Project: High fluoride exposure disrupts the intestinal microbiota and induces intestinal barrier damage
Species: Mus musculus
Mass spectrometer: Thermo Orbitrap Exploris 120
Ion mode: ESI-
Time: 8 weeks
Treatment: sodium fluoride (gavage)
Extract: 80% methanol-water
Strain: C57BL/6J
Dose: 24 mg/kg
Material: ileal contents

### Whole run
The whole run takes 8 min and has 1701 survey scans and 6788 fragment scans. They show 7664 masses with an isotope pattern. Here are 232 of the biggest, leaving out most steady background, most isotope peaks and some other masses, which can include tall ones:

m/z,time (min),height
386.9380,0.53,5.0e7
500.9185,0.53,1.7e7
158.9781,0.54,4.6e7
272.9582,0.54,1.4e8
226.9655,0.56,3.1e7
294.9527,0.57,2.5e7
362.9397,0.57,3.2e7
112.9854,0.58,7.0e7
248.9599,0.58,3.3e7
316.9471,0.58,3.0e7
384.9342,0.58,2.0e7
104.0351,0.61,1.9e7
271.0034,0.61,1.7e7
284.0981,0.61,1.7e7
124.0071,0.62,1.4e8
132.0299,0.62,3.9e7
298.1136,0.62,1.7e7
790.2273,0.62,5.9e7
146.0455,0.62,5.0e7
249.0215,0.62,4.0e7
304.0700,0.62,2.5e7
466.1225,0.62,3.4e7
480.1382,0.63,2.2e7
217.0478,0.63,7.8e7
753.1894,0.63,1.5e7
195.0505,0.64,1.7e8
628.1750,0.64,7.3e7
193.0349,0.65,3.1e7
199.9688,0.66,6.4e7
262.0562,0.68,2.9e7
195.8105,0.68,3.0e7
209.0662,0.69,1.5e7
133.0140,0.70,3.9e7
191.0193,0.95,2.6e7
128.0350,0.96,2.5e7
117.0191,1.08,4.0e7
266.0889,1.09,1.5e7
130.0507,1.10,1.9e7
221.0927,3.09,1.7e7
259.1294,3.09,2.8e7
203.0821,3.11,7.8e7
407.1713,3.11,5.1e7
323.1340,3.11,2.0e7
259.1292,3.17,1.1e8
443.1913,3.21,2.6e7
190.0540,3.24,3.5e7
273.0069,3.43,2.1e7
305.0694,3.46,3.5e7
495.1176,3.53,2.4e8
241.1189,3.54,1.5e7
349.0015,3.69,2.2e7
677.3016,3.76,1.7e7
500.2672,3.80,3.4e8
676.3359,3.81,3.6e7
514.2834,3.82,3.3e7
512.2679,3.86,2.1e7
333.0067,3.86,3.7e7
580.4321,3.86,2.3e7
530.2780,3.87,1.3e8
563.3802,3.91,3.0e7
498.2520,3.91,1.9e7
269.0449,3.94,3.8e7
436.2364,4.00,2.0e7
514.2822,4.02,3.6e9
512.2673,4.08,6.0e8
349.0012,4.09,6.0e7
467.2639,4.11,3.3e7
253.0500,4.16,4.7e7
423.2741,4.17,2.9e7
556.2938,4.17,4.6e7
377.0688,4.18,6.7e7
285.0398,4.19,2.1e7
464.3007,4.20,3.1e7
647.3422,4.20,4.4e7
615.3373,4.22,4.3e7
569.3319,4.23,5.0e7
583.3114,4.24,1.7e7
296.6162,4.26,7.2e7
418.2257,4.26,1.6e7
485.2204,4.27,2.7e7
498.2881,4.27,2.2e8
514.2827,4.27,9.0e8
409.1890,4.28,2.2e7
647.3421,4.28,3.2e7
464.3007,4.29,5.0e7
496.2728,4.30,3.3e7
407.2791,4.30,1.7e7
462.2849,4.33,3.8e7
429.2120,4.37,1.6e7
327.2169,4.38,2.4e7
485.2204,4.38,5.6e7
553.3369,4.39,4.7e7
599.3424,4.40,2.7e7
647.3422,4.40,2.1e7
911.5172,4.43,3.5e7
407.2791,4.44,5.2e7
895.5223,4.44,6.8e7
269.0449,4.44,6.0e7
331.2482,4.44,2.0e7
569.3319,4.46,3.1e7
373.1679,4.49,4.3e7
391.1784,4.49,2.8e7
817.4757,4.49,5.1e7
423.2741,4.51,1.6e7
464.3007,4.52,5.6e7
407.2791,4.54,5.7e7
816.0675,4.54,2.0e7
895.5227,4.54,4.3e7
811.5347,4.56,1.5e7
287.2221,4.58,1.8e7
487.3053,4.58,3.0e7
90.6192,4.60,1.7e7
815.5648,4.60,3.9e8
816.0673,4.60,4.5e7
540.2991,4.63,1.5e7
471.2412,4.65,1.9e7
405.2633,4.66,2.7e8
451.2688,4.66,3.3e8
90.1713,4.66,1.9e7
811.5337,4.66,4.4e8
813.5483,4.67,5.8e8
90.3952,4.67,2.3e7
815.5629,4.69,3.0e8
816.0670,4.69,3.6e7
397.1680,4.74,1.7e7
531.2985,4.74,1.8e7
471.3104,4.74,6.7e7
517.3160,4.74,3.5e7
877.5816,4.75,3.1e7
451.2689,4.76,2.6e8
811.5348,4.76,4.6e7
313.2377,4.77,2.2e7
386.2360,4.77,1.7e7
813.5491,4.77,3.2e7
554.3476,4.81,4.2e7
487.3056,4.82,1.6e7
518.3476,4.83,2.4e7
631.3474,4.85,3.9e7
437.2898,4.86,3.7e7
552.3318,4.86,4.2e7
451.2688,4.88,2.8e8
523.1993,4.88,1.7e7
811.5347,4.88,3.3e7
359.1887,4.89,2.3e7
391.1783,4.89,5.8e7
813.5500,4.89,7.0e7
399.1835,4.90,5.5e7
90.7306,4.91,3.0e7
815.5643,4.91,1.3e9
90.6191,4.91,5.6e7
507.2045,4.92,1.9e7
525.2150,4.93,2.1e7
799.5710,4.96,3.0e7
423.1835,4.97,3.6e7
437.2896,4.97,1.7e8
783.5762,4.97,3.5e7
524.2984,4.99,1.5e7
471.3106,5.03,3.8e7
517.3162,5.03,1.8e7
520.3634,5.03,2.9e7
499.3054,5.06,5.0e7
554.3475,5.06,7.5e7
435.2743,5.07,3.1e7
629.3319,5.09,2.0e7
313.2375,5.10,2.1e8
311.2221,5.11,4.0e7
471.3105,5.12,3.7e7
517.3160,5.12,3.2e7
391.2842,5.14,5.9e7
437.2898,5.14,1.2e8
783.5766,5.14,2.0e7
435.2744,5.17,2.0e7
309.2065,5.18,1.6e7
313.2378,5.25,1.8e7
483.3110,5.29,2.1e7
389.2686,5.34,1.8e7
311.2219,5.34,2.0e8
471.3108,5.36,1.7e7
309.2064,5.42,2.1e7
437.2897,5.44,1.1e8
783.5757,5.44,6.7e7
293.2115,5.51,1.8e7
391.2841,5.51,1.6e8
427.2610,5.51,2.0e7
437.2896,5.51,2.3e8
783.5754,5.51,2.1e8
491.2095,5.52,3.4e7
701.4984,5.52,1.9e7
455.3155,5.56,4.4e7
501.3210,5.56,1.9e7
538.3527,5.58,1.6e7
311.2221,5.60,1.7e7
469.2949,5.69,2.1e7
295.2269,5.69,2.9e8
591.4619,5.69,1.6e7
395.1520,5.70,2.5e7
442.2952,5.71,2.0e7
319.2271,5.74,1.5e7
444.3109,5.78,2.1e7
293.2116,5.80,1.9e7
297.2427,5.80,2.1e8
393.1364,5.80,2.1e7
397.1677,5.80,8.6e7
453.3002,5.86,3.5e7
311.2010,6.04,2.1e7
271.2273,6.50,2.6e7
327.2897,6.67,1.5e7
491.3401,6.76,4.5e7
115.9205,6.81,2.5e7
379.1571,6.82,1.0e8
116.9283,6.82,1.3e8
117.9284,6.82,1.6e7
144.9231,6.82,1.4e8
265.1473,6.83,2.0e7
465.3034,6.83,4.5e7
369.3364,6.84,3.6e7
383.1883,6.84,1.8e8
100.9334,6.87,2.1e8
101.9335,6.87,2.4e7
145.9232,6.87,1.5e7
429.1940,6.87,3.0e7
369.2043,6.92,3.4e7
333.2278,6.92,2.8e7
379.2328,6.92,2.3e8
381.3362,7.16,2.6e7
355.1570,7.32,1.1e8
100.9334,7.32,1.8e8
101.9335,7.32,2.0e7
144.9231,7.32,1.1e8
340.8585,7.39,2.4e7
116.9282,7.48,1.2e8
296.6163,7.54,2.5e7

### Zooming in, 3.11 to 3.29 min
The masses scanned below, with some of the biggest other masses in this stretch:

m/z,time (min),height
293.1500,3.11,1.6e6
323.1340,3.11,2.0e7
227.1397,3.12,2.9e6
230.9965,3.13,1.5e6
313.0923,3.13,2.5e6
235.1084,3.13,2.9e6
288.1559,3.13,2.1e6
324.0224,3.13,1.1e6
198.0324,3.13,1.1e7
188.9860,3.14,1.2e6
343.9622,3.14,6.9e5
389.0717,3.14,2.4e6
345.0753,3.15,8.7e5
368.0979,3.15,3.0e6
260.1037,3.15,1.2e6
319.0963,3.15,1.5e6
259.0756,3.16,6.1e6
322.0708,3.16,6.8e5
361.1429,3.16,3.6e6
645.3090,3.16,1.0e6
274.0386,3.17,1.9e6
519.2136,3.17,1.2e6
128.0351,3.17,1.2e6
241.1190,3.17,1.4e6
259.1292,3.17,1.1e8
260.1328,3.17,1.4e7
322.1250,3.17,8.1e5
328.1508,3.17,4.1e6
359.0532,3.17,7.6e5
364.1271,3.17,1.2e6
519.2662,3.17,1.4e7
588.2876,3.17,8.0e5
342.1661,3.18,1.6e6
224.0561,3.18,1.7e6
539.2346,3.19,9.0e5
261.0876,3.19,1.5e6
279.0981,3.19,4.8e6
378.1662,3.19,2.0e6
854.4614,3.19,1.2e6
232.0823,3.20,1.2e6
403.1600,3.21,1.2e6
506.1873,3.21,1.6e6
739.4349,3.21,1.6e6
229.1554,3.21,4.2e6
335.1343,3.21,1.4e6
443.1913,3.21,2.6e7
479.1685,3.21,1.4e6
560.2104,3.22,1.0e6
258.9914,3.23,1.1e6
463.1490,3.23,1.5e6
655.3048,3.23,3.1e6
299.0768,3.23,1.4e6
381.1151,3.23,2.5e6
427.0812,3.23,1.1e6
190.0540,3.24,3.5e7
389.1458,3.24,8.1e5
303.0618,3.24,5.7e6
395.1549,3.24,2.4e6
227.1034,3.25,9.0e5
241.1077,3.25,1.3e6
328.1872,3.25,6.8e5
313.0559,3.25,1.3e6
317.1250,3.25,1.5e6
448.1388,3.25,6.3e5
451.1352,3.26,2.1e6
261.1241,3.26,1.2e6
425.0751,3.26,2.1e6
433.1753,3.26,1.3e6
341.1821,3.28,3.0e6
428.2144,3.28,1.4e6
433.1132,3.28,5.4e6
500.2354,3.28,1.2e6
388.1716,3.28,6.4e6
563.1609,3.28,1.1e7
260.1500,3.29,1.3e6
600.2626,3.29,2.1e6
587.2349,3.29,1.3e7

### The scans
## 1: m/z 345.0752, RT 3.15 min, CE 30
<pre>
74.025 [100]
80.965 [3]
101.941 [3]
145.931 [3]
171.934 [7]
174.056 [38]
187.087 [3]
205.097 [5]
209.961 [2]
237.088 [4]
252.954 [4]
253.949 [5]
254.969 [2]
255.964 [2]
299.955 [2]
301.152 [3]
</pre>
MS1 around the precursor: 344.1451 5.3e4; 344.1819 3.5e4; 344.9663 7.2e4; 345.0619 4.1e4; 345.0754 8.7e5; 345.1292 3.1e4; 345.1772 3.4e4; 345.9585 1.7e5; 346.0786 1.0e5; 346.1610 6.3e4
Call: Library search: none. Candidate ion formulas, none certain: C13H17N2O7S-, score 0.29. Low-mass fragments fit 74.025 C2H4NO2-. Possible markers: 74.025 (glycinate).

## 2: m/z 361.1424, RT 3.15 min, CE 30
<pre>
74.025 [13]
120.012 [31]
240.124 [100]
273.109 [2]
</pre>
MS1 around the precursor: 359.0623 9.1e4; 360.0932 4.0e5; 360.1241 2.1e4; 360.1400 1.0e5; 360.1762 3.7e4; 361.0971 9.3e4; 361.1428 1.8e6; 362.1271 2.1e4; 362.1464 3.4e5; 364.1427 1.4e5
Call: Ion formula probably C15H25N2O6S-. (p = 0.52).
Peak formulas, by exact mass: m/z 74.025 C2H4NO2-; m/z 120.012 C3H6NO2S-; m/z 240.124 C12H18NO4- (loss of C3H7NO2S)

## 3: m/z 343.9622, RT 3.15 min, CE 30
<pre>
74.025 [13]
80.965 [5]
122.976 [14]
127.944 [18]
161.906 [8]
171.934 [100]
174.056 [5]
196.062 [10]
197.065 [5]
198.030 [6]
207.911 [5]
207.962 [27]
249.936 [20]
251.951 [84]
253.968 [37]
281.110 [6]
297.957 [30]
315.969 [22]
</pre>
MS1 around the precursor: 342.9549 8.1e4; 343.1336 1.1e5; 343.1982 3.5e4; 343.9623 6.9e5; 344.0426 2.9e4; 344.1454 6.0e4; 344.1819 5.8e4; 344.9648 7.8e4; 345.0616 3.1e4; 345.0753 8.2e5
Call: Likely inorganic or metal-containing ion. (p = 0.80)

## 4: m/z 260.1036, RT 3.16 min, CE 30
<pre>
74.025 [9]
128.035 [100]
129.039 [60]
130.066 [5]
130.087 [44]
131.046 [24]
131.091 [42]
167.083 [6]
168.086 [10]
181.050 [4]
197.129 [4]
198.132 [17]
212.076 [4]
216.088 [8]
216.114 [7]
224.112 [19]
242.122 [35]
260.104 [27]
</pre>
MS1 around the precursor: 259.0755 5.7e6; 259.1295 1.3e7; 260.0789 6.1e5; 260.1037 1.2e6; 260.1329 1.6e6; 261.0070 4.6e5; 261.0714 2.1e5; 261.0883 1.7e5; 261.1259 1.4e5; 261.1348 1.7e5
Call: Ion formula probably C13H14N3O3-. This scan alone may not settle the call. The spectrum may be mixed.

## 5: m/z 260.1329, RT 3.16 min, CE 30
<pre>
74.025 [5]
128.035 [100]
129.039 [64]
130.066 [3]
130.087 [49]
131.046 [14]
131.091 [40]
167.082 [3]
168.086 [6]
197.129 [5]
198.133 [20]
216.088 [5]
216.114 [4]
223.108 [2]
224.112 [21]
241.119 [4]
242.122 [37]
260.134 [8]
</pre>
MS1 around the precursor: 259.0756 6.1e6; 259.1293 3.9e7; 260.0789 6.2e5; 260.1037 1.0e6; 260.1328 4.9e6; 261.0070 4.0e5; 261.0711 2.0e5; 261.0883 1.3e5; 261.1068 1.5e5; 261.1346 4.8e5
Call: Ion formula C11H19N2O5-; adduct and structure open. What was isolated is the M+1 isotope of that ion.

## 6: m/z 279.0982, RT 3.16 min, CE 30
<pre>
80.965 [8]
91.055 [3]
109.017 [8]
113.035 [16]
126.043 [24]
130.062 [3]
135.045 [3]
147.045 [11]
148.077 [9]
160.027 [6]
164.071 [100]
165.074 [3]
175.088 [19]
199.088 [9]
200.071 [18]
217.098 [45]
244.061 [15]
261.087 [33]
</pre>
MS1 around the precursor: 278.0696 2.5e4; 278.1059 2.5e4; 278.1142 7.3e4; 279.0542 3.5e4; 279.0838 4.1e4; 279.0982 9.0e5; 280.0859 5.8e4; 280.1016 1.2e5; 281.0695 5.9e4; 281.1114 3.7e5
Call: [M-H]- of Asp-Phe (C13H16N2O5); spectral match. NC(CC(=O)O)C(O)=NC(Cc1ccccc1)C(=O)O. Class: Organic acids and derivatives > Carboxylic acids and derivatives.
Peak formulas, by exact mass: m/z 91.055 C7H7- (loss of C6H8N2O5); m/z 113.035 C4H5N2O2- (loss of C9H10O3); m/z 126.043 C5H6N2O2-•; m/z 147.045 C9H7O2- (loss of C4H8N2O3); m/z 148.077 C9H10NO- (loss of C4H5NO4); m/z 164.071 C9H10NO2- (loss of C4H5NO3); m/z 175.088 C10H11N2O- (loss of C3H4O4); m/z 199.088 C12H11N2O- (loss of CH4O4); m/z 200.071 C12H10NO2- (loss of CH5NO3); m/z 217.098 C12H13N2O2- (loss of CH2O3); m/z 244.061 C13H10NO4- (loss of H2O + NH3); m/z 261.087 C13H13N2O4- (loss of H2O)

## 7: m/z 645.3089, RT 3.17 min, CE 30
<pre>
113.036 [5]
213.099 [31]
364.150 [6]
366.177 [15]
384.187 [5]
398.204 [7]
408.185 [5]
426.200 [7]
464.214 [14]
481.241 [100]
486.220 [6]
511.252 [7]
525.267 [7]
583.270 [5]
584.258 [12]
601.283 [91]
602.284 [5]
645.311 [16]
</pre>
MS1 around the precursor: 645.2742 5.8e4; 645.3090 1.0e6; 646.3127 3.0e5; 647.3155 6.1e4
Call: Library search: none. Candidate ion formulas, none certain: C27H45N6O12-, score 0.31. Low-mass fragments fit 113.036 C4H5N2O2-.

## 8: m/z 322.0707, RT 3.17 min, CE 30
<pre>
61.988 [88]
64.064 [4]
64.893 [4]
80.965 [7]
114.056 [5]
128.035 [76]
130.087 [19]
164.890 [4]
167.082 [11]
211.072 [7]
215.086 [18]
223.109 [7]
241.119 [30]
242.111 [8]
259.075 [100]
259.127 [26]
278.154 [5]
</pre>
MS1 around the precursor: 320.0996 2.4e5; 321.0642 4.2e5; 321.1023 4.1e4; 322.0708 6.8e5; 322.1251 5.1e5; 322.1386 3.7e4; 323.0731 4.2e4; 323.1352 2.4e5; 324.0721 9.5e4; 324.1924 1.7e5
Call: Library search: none. Candidate ion formulas, none certain: C10H16N3O7S-, score 0.82; C18H12NO5-, score 0.14. Assuming C10H16N3O7S-: fragments: 215.086 C9H15N2O2S-, 211.072 C9H11N2O4-, 167.082 C8H11N2O2-, 130.087 C6H12NO2-, 128.035 C5H6NO3-, 114.056 C5H8NO2-, 80.965 HO3S-.

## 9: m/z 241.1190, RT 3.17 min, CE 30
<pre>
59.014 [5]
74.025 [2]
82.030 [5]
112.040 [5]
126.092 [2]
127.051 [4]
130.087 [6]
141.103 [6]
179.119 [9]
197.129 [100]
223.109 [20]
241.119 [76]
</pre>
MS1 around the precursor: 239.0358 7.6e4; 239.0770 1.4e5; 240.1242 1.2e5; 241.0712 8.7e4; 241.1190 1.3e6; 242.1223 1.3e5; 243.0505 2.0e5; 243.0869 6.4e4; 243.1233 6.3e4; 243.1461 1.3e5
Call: Ion formula C11H17N2O4-; adduct and structure open. (p = 1.00). Likely class: Carboxylic acids and derivatives. May be an in-source fragment.
Peak formulas, by exact mass: m/z 59.014 C2H3O2- (loss of C9H14N2O2); m/z 82.030 C4H4NO- (loss of C7H13NO3); m/z 112.040 C5H6NO2- (loss of C6H11NO2); m/z 127.051 C5H7N2O2- (loss of C6H10O2); m/z 130.087 C6H12NO2- (loss of C5H5NO2); m/z 141.103 C7H13N2O- (loss of C4H4O3); m/z 179.119 C10H15N2O- (loss of CH2O3); m/z 197.129 C10H17N2O2- (loss of CO2); m/z 223.109 C11H15N2O3- (loss of H2O); m/z 241.119 C11H17N2O4- (precursor)

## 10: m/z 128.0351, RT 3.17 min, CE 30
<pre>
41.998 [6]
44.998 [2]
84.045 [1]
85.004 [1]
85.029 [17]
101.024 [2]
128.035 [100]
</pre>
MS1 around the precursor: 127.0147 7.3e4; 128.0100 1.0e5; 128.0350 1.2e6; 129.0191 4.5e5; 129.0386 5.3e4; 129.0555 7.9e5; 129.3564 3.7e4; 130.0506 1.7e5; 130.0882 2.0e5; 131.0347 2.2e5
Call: Ion formula C5H6NO3-; adduct and structure open. May be an in-source fragment. (p = 1.00).
Peak formulas, by exact mass: m/z 41.998 CNO- (loss of C4H6O2); m/z 44.998 CHO2- (loss of C4H5NO); m/z 84.045 C4H6NO- (loss of CO2); m/z 85.029 C4H5O2- (loss of HNCO); m/z 101.024 C4H5O3- (loss of HCN); m/z 128.035 C5H6NO3- (precursor)

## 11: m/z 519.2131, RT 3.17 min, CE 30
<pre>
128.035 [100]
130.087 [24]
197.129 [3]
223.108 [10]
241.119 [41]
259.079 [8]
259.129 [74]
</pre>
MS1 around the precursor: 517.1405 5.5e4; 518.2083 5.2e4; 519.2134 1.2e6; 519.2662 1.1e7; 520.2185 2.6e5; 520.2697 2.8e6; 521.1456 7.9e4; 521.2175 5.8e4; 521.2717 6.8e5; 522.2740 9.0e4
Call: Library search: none. No confident formula. Low-mass fragments fit 130.087 C6H12NO2-, 128.035 C5H6NO3-. The spectrum may be mixed.

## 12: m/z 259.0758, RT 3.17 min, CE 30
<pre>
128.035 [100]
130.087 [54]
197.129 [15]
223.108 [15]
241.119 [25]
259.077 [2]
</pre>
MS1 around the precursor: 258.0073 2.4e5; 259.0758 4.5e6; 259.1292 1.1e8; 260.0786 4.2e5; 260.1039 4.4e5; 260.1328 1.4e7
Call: [M-H]- of C10H16N2O4S; a weak lead is PyroGlu-Met, CSCCC(NC(=O)C1CCC(=O)N1)C(=O)O or something close to it. (p = 0.66) Likely class: Carboxylic acids and derivatives. This scan alone may not settle the call. The spectrum may be mixed.
Peak formulas, by exact mass: m/z 128.035 C5H6NO3- (loss of C5H9NOS); m/z 130.087 C6H12NO2- (loss of C4H3NO2S); m/z 259.077 C10H15N2O4S- (precursor)

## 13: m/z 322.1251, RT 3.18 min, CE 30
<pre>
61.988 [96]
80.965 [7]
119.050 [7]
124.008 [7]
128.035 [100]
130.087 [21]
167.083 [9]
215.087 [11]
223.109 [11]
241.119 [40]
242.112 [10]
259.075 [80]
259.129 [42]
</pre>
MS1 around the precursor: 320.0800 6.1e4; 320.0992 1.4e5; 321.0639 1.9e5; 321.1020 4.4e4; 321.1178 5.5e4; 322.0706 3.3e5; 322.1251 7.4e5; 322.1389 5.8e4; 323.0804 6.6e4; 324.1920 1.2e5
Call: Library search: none. No confident formula. Low-mass fragments fit 130.087 C6H12NO2-, 128.035 C5H6NO3-, 119.050 C8H7O-.

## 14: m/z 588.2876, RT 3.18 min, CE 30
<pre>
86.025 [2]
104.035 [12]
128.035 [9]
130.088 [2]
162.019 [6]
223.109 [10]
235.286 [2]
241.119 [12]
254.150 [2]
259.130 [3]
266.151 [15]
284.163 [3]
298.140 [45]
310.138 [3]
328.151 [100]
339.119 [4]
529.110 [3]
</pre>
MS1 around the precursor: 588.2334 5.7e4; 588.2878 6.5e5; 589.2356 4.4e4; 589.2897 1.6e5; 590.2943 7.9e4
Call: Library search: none. No confident formula. Low-mass fragments fit 128.035 C5H6NO3-, 104.035 C3H6NO3-.

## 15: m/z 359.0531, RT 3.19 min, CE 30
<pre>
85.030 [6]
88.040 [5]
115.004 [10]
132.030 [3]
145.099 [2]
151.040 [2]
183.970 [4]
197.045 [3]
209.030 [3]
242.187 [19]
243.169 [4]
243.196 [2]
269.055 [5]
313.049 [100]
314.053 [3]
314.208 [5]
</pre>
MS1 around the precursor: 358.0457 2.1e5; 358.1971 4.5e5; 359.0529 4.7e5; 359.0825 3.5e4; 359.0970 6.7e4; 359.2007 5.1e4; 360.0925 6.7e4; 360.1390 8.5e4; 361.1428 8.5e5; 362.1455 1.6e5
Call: Ion formula probably C15H16ClO8-. (p = 0.59).
Peak formulas, by exact mass: m/z 85.030 C4H5O2-; m/z 115.004 C4H3O4-; m/z 313.049 C14H14ClO6- (loss of CH2O2)

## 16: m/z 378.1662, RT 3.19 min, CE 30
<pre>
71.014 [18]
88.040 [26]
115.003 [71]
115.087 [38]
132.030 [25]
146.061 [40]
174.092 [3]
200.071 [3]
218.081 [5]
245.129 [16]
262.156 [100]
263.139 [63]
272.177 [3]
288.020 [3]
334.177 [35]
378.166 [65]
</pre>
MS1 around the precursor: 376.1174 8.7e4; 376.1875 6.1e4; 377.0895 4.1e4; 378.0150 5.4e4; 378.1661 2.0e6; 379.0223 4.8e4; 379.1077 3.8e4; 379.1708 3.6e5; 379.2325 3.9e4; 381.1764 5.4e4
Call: [M-H]- of C18H25N3O6; a weak lead is Val-Phe-Asp, CC(C)C(N)C(=O)NC(Cc1ccccc1)C(=O)NC(CC(=O)O)C(=O)O or something close to it. (p = 0.52). Likely class: Polypeptides.
Peak formulas, by exact mass: m/z 71.014 C3H3O2-; m/z 88.040 C3H6NO2-; m/z 115.003 C4H3O4-; m/z 115.087 C5H11N2O-; m/z 132.030 C4H6NO4-; m/z 146.061 C9H8NO-; m/z 218.081 C12H12NO3- (loss of C6H12N2O3); m/z 245.129 C14H17N2O2- (loss of C4H7NO4); m/z 262.156 C14H20N3O2- (loss of C4H4O4); m/z 263.139 C14H19N2O3- (loss of C4H5NO3); m/z 334.177 C17H24N3O4- (loss of CO2); m/z 378.166 C18H24N3O6- (precursor)

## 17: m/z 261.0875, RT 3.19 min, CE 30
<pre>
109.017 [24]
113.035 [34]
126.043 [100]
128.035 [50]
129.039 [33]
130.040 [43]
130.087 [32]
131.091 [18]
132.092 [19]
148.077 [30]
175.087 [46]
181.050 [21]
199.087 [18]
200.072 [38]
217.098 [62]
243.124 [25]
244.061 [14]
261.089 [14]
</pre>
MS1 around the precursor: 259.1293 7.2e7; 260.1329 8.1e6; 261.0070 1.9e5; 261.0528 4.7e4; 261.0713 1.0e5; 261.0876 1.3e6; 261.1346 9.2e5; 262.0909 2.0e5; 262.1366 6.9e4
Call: Comes out with scan 6, and together they fit one molecule, C13H16N2O5, as [M-H]- there and [M-H-H2O]- here. So this ion is probably C13H13N2O4-.
Ranked candidates for C13H14N2O4 [M-H]-: O=C(O)CC1NC(=O)C(Cc2ccccc2)NC1=O: 38%; 2-(3-amino-2,5-dioxopyrrolidin-1-yl)-3-phenylpropanoic acid, NC1CC(=O)N(C(Cc2ccccc2)C(=O)O)C1=O: 6%; other: 56%
Peak formulas, by exact mass: m/z 109.017 C5H3NO2-•; m/z 113.035 C4H5N2O2- (loss of C9H8O2); m/z 126.043 C5H6N2O2-•; m/z 128.035 C5H6NO3- (loss of C8H7NO); m/z 148.077 C9H10NO- (loss of C4H3NO3); m/z 175.087 C10H11N2O- (loss of C3H2O3); m/z 181.050 C9H9O4- (loss of C4H4N2); m/z 199.087 C12H11N2O- (loss of CH2O3); m/z 200.072 C12H10NO2- (loss of CH3NO2); m/z 217.098 C12H13N2O2- (loss of CO2); m/z 244.061 C13H10NO4- (loss of NH3); m/z 261.089 C13H13N2O4- (precursor)

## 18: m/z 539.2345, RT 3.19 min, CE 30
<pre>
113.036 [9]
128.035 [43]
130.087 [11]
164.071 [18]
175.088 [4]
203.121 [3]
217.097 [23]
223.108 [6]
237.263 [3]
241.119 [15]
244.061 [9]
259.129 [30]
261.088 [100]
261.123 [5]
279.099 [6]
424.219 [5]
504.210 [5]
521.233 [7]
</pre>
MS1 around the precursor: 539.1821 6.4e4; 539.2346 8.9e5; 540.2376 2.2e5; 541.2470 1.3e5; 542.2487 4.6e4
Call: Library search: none. No confident formula. Low-mass fragments fit 130.087 C6H12NO2-, 128.035 C5H6NO3-, 113.036 C4H5N2O2-.

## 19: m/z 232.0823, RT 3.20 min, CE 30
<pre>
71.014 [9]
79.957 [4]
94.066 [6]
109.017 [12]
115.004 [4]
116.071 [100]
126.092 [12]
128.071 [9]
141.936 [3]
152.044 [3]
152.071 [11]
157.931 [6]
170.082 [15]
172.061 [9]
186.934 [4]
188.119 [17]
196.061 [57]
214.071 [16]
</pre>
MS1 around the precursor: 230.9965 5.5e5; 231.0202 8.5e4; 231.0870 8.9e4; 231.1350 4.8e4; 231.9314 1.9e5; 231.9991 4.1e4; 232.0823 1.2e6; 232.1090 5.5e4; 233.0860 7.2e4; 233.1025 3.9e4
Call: [M-H]- of C9H15NO6; best candidate, uncertain: CC(C)C(NC(=O)C(O)CC(=O)O)C(=O)O. (p = 0.67). Likely class: Carboxylic acids and derivatives.
Ranked candidates for C9H15NO6 [M-H]-: CC(C)C(NC(=O)C(O)CC(=O)O)C(=O)O: 67%; CC(C)C(NC(=O)CC(O)C(=O)O)C(=O)O: 4%; other: 29%
Peak formulas, by exact mass: m/z 71.014 C3H3O2- (loss of C6H11NO4); m/z 94.066 C6H8N- (loss of C3H6O6); m/z 109.017 C5H3NO2-•; m/z 115.004 C4H3O4- (loss of C5H11NO2); m/z 116.071 C5H10NO2- (loss of C4H4O4); m/z 126.092 C7H12NO- (loss of C2H2O5); m/z 128.071 C6H10NO2- (loss of C3H4O4); m/z 152.071 C8H10NO2- (loss of CH4O4); m/z 170.082 C8H12NO3- (loss of CH2O3); m/z 172.061 C7H10NO4- (loss of C2H4O2); m/z 196.061 C9H10NO4- (loss of 2 H2O); m/z 214.071 C9H12NO5- (loss of H2O)

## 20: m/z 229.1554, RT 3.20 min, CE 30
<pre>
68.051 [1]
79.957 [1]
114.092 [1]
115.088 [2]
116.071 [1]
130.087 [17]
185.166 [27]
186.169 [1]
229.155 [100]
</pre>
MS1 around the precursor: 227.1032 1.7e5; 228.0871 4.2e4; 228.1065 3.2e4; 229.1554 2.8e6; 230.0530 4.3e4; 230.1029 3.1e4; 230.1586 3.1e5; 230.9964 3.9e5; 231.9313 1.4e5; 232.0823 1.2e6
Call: C11H21N2O3-; most likely C11H22N2O3 as [M-H]-. No structure assigned. (p = 1.00). Likely class: Carboxylic acids and derivatives.
Ranked candidates for C11H22N2O3 [M-H]-: Valylleucine, CC(C)CC(NC(=O)C(N)C(C)C)C(=O)O: 19%; ValylIsoleucine, CCC(C)C(NC(=O)C(N)C(C)C)C(=O)O: 10%; other: 71%
Peak formulas, by exact mass: m/z 115.088 C5H11N2O- (loss of C6H10O2); m/z 130.087 C6H12NO2- (loss of C5H9NO); m/z 185.166 C10H21N2O- (loss of CO2); m/z 229.155 C11H21N2O3- (precursor)

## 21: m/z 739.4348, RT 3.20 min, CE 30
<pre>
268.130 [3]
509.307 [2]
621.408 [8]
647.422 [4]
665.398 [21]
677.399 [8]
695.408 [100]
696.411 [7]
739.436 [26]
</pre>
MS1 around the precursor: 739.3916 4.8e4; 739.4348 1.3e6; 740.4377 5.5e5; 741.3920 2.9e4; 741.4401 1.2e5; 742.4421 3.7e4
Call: Ion formula probably C34H59N8O10-. (p = 0.77).
Peak formulas, by exact mass: m/z 665.398 C31H53N8O8- (loss of C3H6O2); m/z 695.408 C32H55N8O9- (loss of C2H4O); m/z 739.436 C34H59N8O10- (precursor)

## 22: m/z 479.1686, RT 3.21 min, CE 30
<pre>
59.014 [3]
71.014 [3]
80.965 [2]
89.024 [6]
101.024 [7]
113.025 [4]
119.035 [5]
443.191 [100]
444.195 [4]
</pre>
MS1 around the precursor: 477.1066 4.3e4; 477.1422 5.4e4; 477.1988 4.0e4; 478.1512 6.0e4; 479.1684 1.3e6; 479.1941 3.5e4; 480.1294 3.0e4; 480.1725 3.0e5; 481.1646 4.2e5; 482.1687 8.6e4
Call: Ion formula probably C21H32ClO10-. This ion alone may not settle the call. (p = 0.73).
Peak formulas, by exact mass: m/z 89.024 C3H5O3-; m/z 101.024 C4H5O3-; m/z 119.035 C4H7O4-; m/z 443.191 C21H31O10- (loss of HCl)

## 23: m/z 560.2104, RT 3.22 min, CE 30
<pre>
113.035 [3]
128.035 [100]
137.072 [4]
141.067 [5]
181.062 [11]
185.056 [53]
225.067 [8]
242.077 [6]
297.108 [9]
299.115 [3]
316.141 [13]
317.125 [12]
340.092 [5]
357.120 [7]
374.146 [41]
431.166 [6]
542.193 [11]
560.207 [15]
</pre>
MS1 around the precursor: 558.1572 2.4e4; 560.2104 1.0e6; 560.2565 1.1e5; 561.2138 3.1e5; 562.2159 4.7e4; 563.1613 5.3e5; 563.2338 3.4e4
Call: Ion formula probably C24H30N7O9-. (p = 0.56).
Peak formulas, by exact mass: m/z 128.035 C5H6NO3-; m/z 141.067 C6H9N2O2-; m/z 181.062 C8H9N2O3-; m/z 185.056 C7H9N2O4-; m/z 225.067 C13H9N2O2-; m/z 297.108 C13H17N2O6-; m/z 316.141 C15H18N5O3-; m/z 317.125 C15H17N4O4-; m/z 357.120 C17H17N4O5-; m/z 374.146 C17H20N5O5- (loss of C7H10N2O4); m/z 560.207 C24H30N7O9- (precursor)

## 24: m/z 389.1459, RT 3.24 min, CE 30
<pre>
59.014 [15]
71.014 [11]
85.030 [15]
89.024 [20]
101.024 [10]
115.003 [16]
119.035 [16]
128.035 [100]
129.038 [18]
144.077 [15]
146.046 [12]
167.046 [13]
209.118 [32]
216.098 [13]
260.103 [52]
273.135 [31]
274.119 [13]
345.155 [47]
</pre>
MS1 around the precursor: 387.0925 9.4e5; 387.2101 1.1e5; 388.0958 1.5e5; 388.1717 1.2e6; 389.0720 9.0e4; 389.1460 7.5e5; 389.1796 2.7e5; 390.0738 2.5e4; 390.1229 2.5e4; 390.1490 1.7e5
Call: [M-H]- of C18H22N4O6; a weak lead is NC(Cc1c[nH]c2ccccc12)C(=O)NCC(=O)NC(CCC(=O)O)C(=O)O or something close to it. (p = 0.51).
Ranked candidates for C18H22N4O6 [M-H]-: NC(Cc1c[nH]c2ccccc12)C(=O)NCC(=O)NC(CCC(=O)O)C(=O)O: 9%; NCC(=O)NC(Cc1c[nH]c2ccccc12)C(=O)NC(CCC(=O)O)C(=O)O: 4%; other: 87%
Peak formulas, by exact mass: m/z 59.014 C2H3O2-; m/z 71.014 C3H3O2-; m/z 85.030 C4H5O2-; m/z 89.024 C3H5O3-; m/z 101.024 C4H5O3-; m/z 115.003 C4H3O4-; m/z 128.035 C5H6NO3-; m/z 144.077 C5H10N3O2-; m/z 146.046 C5H8NO4-; m/z 167.046 C7H7N2O3-; m/z 209.118 C12H17O3- (loss of C6H4N4O3); m/z 216.098 C8H14N3O4- (loss of C10H7NO2); m/z 260.103 C13H14N3O3- (loss of C5H7NO3); m/z 273.135 C14H17N4O2- (loss of C4H4O4); m/z 274.119 C14H16N3O3- (loss of C4H5NO3)

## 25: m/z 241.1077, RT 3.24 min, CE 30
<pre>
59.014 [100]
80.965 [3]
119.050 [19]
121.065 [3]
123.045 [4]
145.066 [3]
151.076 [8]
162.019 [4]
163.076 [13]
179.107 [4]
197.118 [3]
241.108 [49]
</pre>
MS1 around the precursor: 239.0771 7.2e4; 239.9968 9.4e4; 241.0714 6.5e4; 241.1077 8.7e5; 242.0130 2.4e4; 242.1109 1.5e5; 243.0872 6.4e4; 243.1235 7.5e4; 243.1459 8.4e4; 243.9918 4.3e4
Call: Ion formula C12H17O5-; adduct and structure open. (p = 0.99).
Peak formulas, by exact mass: m/z 59.014 C2H3O2- (loss of C10H14O3); m/z 119.050 C8H7O- (loss of C4H10O4); m/z 151.076 C9H11O2- (loss of C3H6O3); m/z 163.076 C10H11O2- (loss of C2H6O3); m/z 241.108 C12H17O5- (precursor)

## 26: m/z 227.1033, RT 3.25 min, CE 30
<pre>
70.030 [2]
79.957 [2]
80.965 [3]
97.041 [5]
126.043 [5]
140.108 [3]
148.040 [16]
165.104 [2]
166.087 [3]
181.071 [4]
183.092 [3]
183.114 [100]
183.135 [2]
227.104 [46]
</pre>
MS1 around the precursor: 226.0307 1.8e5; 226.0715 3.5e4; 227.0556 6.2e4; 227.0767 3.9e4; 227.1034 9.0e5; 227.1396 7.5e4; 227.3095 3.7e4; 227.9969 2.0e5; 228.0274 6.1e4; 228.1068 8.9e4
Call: Ion formula C10H15N2O4-; adduct and structure open. (p = 1.00). Likely class: Carboxylic acids and derivatives. May be an in-source fragment.
Peak formulas, by exact mass: m/z 97.041 C4H5N2O- (loss of C6H10O3); m/z 148.040 C8H6NO2-; m/z 183.114 C9H15N2O2- (loss of CO2); m/z 227.104 C10H15N2O4- (precursor)

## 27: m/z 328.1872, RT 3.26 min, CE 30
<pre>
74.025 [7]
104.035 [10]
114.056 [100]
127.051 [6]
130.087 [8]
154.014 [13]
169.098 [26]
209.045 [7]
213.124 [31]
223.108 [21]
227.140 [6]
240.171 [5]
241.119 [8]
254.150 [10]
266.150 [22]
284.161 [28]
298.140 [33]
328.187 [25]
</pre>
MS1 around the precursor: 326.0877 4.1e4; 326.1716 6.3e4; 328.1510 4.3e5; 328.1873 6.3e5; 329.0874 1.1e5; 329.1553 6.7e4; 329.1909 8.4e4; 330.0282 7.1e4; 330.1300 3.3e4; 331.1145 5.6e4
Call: Ion formula probably C15H26N3O5-. (p = 0.83). Likely class: Carboxylic acids and derivatives.
Peak formulas, by exact mass: m/z 74.025 C2H4NO2-; m/z 104.035 C3H6NO3-; m/z 114.056 C5H8NO2-; m/z 127.051 C5H7N2O2-; m/z 130.087 C6H12NO2- (loss of C9H14N2O3); m/z 154.014 C6H4NO4- (loss of C9H22N2O); m/z 169.098 C8H13N2O2- (loss of C7H13NO3); m/z 213.124 C10H17N2O3- (loss of C5H9NO2); m/z 223.108 C11H15N2O3- (loss of C4H11NO2); m/z 227.140 C11H19N2O3- (loss of C4H7NO2); m/z 240.171 C12H22N3O2- (loss of C3H4O3); m/z 241.119 C11H17N2O4- (loss of C4H9NO); m/z 254.150 C12H20N3O3- (loss of C3H6O2); m/z 266.150 C13H20N3O3- (loss of C2H6O2); m/z 284.161 C13H22N3O4- (loss of C2H4O); m/z 298.140 C13H20N3O5- (loss of C2H6); m/z 328.187 C15H26N3O5- (precursor)

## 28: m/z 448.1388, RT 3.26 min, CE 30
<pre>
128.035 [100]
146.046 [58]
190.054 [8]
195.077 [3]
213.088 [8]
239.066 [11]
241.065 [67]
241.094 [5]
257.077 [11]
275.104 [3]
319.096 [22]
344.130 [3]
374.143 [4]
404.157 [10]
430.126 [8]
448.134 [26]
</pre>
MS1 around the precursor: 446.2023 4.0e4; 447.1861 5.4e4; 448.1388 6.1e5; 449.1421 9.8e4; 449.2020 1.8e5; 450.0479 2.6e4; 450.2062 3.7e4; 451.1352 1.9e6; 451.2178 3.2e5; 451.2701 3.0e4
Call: Ion formula probably C17H26N3O9S-. (p = 0.51).
Peak formulas, by exact mass: m/z 128.035 C5H6NO3-; m/z 146.046 C5H8NO4-; m/z 190.054 C7H12NO3S-; m/z 213.088 C9H13N2O4-; m/z 239.066 C10H11N2O5-; m/z 241.065 C10H13N2O3S-; m/z 257.077 C10H13N2O6- (loss of C7H13NO3S); m/z 319.096 C12H19N2O6S- (loss of C5H7NO3); m/z 448.134 C17H26N3O9S- (precursor)

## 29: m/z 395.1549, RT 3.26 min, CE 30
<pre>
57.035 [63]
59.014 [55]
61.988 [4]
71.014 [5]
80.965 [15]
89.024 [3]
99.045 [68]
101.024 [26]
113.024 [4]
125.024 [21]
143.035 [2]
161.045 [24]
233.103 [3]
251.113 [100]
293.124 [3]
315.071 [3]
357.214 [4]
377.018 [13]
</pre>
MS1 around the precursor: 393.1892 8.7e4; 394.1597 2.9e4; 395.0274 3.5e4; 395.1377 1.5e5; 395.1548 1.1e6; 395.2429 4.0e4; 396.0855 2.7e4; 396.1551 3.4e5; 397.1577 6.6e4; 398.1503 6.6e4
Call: Ion formula C16H27O11-; adduct and structure open. (p = 1.00).
Peak formulas, by exact mass: m/z 57.035 C3H5O-; m/z 59.014 C2H3O2-; m/z 71.014 C3H3O2-; m/z 99.045 C5H7O2-; m/z 101.024 C4H5O3-; m/z 113.024 C5H5O3-; m/z 125.024 C6H5O3-; m/z 161.045 C6H9O5-; m/z 251.113 C10H19O7- (loss of C6H8O4)

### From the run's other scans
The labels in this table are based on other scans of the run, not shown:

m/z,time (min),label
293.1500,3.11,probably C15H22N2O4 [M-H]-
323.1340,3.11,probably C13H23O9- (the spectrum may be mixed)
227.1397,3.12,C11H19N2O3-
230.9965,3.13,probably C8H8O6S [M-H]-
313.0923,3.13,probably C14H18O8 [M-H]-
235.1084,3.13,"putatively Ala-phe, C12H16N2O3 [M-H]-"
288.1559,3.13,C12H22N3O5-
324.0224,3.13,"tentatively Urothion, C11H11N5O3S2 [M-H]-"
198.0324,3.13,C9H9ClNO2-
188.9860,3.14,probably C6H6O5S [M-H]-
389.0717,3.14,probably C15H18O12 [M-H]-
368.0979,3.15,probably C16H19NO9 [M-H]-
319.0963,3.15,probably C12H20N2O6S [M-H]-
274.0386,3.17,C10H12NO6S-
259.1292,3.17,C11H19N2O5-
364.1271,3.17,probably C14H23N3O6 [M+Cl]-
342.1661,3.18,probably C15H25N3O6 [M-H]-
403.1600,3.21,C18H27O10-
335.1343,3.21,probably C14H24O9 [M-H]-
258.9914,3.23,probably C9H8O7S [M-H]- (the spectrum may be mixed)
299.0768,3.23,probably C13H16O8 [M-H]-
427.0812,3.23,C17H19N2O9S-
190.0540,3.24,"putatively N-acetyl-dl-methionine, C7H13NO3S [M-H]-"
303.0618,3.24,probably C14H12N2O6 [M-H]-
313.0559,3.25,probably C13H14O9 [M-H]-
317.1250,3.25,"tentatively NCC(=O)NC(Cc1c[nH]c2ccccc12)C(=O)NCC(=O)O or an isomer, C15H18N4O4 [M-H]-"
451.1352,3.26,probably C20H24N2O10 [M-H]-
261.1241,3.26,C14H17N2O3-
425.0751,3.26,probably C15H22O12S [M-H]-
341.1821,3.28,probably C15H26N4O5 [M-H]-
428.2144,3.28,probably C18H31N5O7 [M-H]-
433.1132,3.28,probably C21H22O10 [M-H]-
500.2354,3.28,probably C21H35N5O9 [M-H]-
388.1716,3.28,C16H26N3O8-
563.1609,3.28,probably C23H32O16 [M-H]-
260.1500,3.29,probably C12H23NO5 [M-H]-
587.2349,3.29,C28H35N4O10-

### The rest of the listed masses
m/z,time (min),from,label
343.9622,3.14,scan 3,probably an inorganic or metal-containing ion
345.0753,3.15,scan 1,unknown
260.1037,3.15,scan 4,tentatively C13H14N3O3- (the spectrum may be mixed)
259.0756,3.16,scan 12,"tentatively PyroGlu-Met or an isomer, C10H16N2O4S [M-H]- (the spectrum may be mixed)"
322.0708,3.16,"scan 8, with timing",probably [M+NO3]- of the molecule that gives 259.0756 (tentatively PyroGlu-Met or an isomer)
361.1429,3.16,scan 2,tentatively C15H25N2O6S-
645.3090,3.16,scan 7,unknown
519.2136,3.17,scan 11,unknown
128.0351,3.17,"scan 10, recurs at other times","C5H6NO3- (perhaps background, or a peak's tail)"
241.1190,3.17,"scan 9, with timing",probably [M-H-H2O]- of the molecule that gives 259.1292 (C11H20N2O5)
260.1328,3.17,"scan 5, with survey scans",probably an isotope peak of 259.1292
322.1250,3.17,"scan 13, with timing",probably [M+NO3]- of the molecule that gives 259.1292 (C11H20N2O5)
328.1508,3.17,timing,probably [M-H]- of the molecule that gives 364.1271 (C14H23N3O6)
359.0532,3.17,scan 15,tentatively C15H16ClO8-
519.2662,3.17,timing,probably [2M-H]- of the molecule that gives 259.1292 (C11H20N2O5)
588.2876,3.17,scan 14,unknown
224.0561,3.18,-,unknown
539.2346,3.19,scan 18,unknown
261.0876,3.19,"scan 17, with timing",probably [M-H-H2O]- of the molecule that gives 279.0981 (putatively Asp-Phe)
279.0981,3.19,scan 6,"putatively Asp-Phe, C13H16N2O5 [M-H]-"
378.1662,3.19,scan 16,"tentatively Val-Phe-Asp or an isomer, C18H25N3O6 [M-H]-"
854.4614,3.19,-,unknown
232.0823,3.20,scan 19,"tentatively CC(C)C(NC(=O)C(O)CC(=O)O)C(=O)O, C9H15NO6 [M-H]-"
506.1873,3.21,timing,probably [M+NO3]- of the molecule that gives 479.1685 (tentatively C21H32O10)
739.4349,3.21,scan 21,tentatively C34H59N8O10-
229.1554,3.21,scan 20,probably C11H22N2O3 [M-H]-
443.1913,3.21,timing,probably [M-H]- of the molecule that gives 479.1685 (tentatively C21H32O10)
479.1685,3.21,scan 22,"tentatively C21H32ClO10-, which with 443.1913 and 506.1873 fits [M+Cl]- of C21H32O10"
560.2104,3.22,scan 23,tentatively C24H30N7O9-
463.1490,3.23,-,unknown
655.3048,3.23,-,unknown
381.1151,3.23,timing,probably [2M-H]- of the molecule that gives 190.0540 (putatively N-acetyl-dl-methionine)
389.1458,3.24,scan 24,"tentatively NC(Cc1c[nH]c2ccccc12)C(=O)NCC(=O)NC(CCC(=O)O)C(=O)O or an isomer, C18H22N4O6 [M-H]-"
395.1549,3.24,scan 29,C16H27O11-
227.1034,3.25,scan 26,C10H15N2O4-
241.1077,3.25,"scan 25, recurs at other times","C12H17O5- (perhaps background, or a peak's tail)"
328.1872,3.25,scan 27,tentatively C15H26N3O5-
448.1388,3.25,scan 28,tentatively C17H26N3O9S-
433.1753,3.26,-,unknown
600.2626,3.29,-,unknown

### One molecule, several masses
- At 3.16 min, 2 masses probably come from one molecule, tentatively PyroGlu-Met or an isomer (C10H16N2O4S): 259.0756 [M-H]- and 322.0708 [M+NO3]-.
- At 3.17 min, 2 masses probably come from one molecule, C14H23N3O6: 364.1271 [M+Cl]- and 328.1508 [M-H]-.
- At 3.17 min, 4 masses probably come from one molecule, C11H20N2O5: 259.1292 [M-H]-, 322.1250 [M+NO3]-, 241.1190 [M-H-H2O]- and 519.2662 [2M-H]-.
- At 3.19 min, 2 masses probably come from one molecule, putatively Asp-Phe (C13H16N2O5): 279.0981 [M-H]- and 261.0876 [M-H-H2O]-.
- At 3.21 min, 3 masses probably come from one molecule, C21H32O10: 479.1685 [M+Cl]-, 443.1913 [M-H]- and 506.1873 [M+NO3]-.
- At 3.24 min, 2 masses probably come from one molecule, putatively N-acetyl-dl-methionine (C7H13NO3S): 190.0540 [M-H]- and 381.1151 [2M-H]-.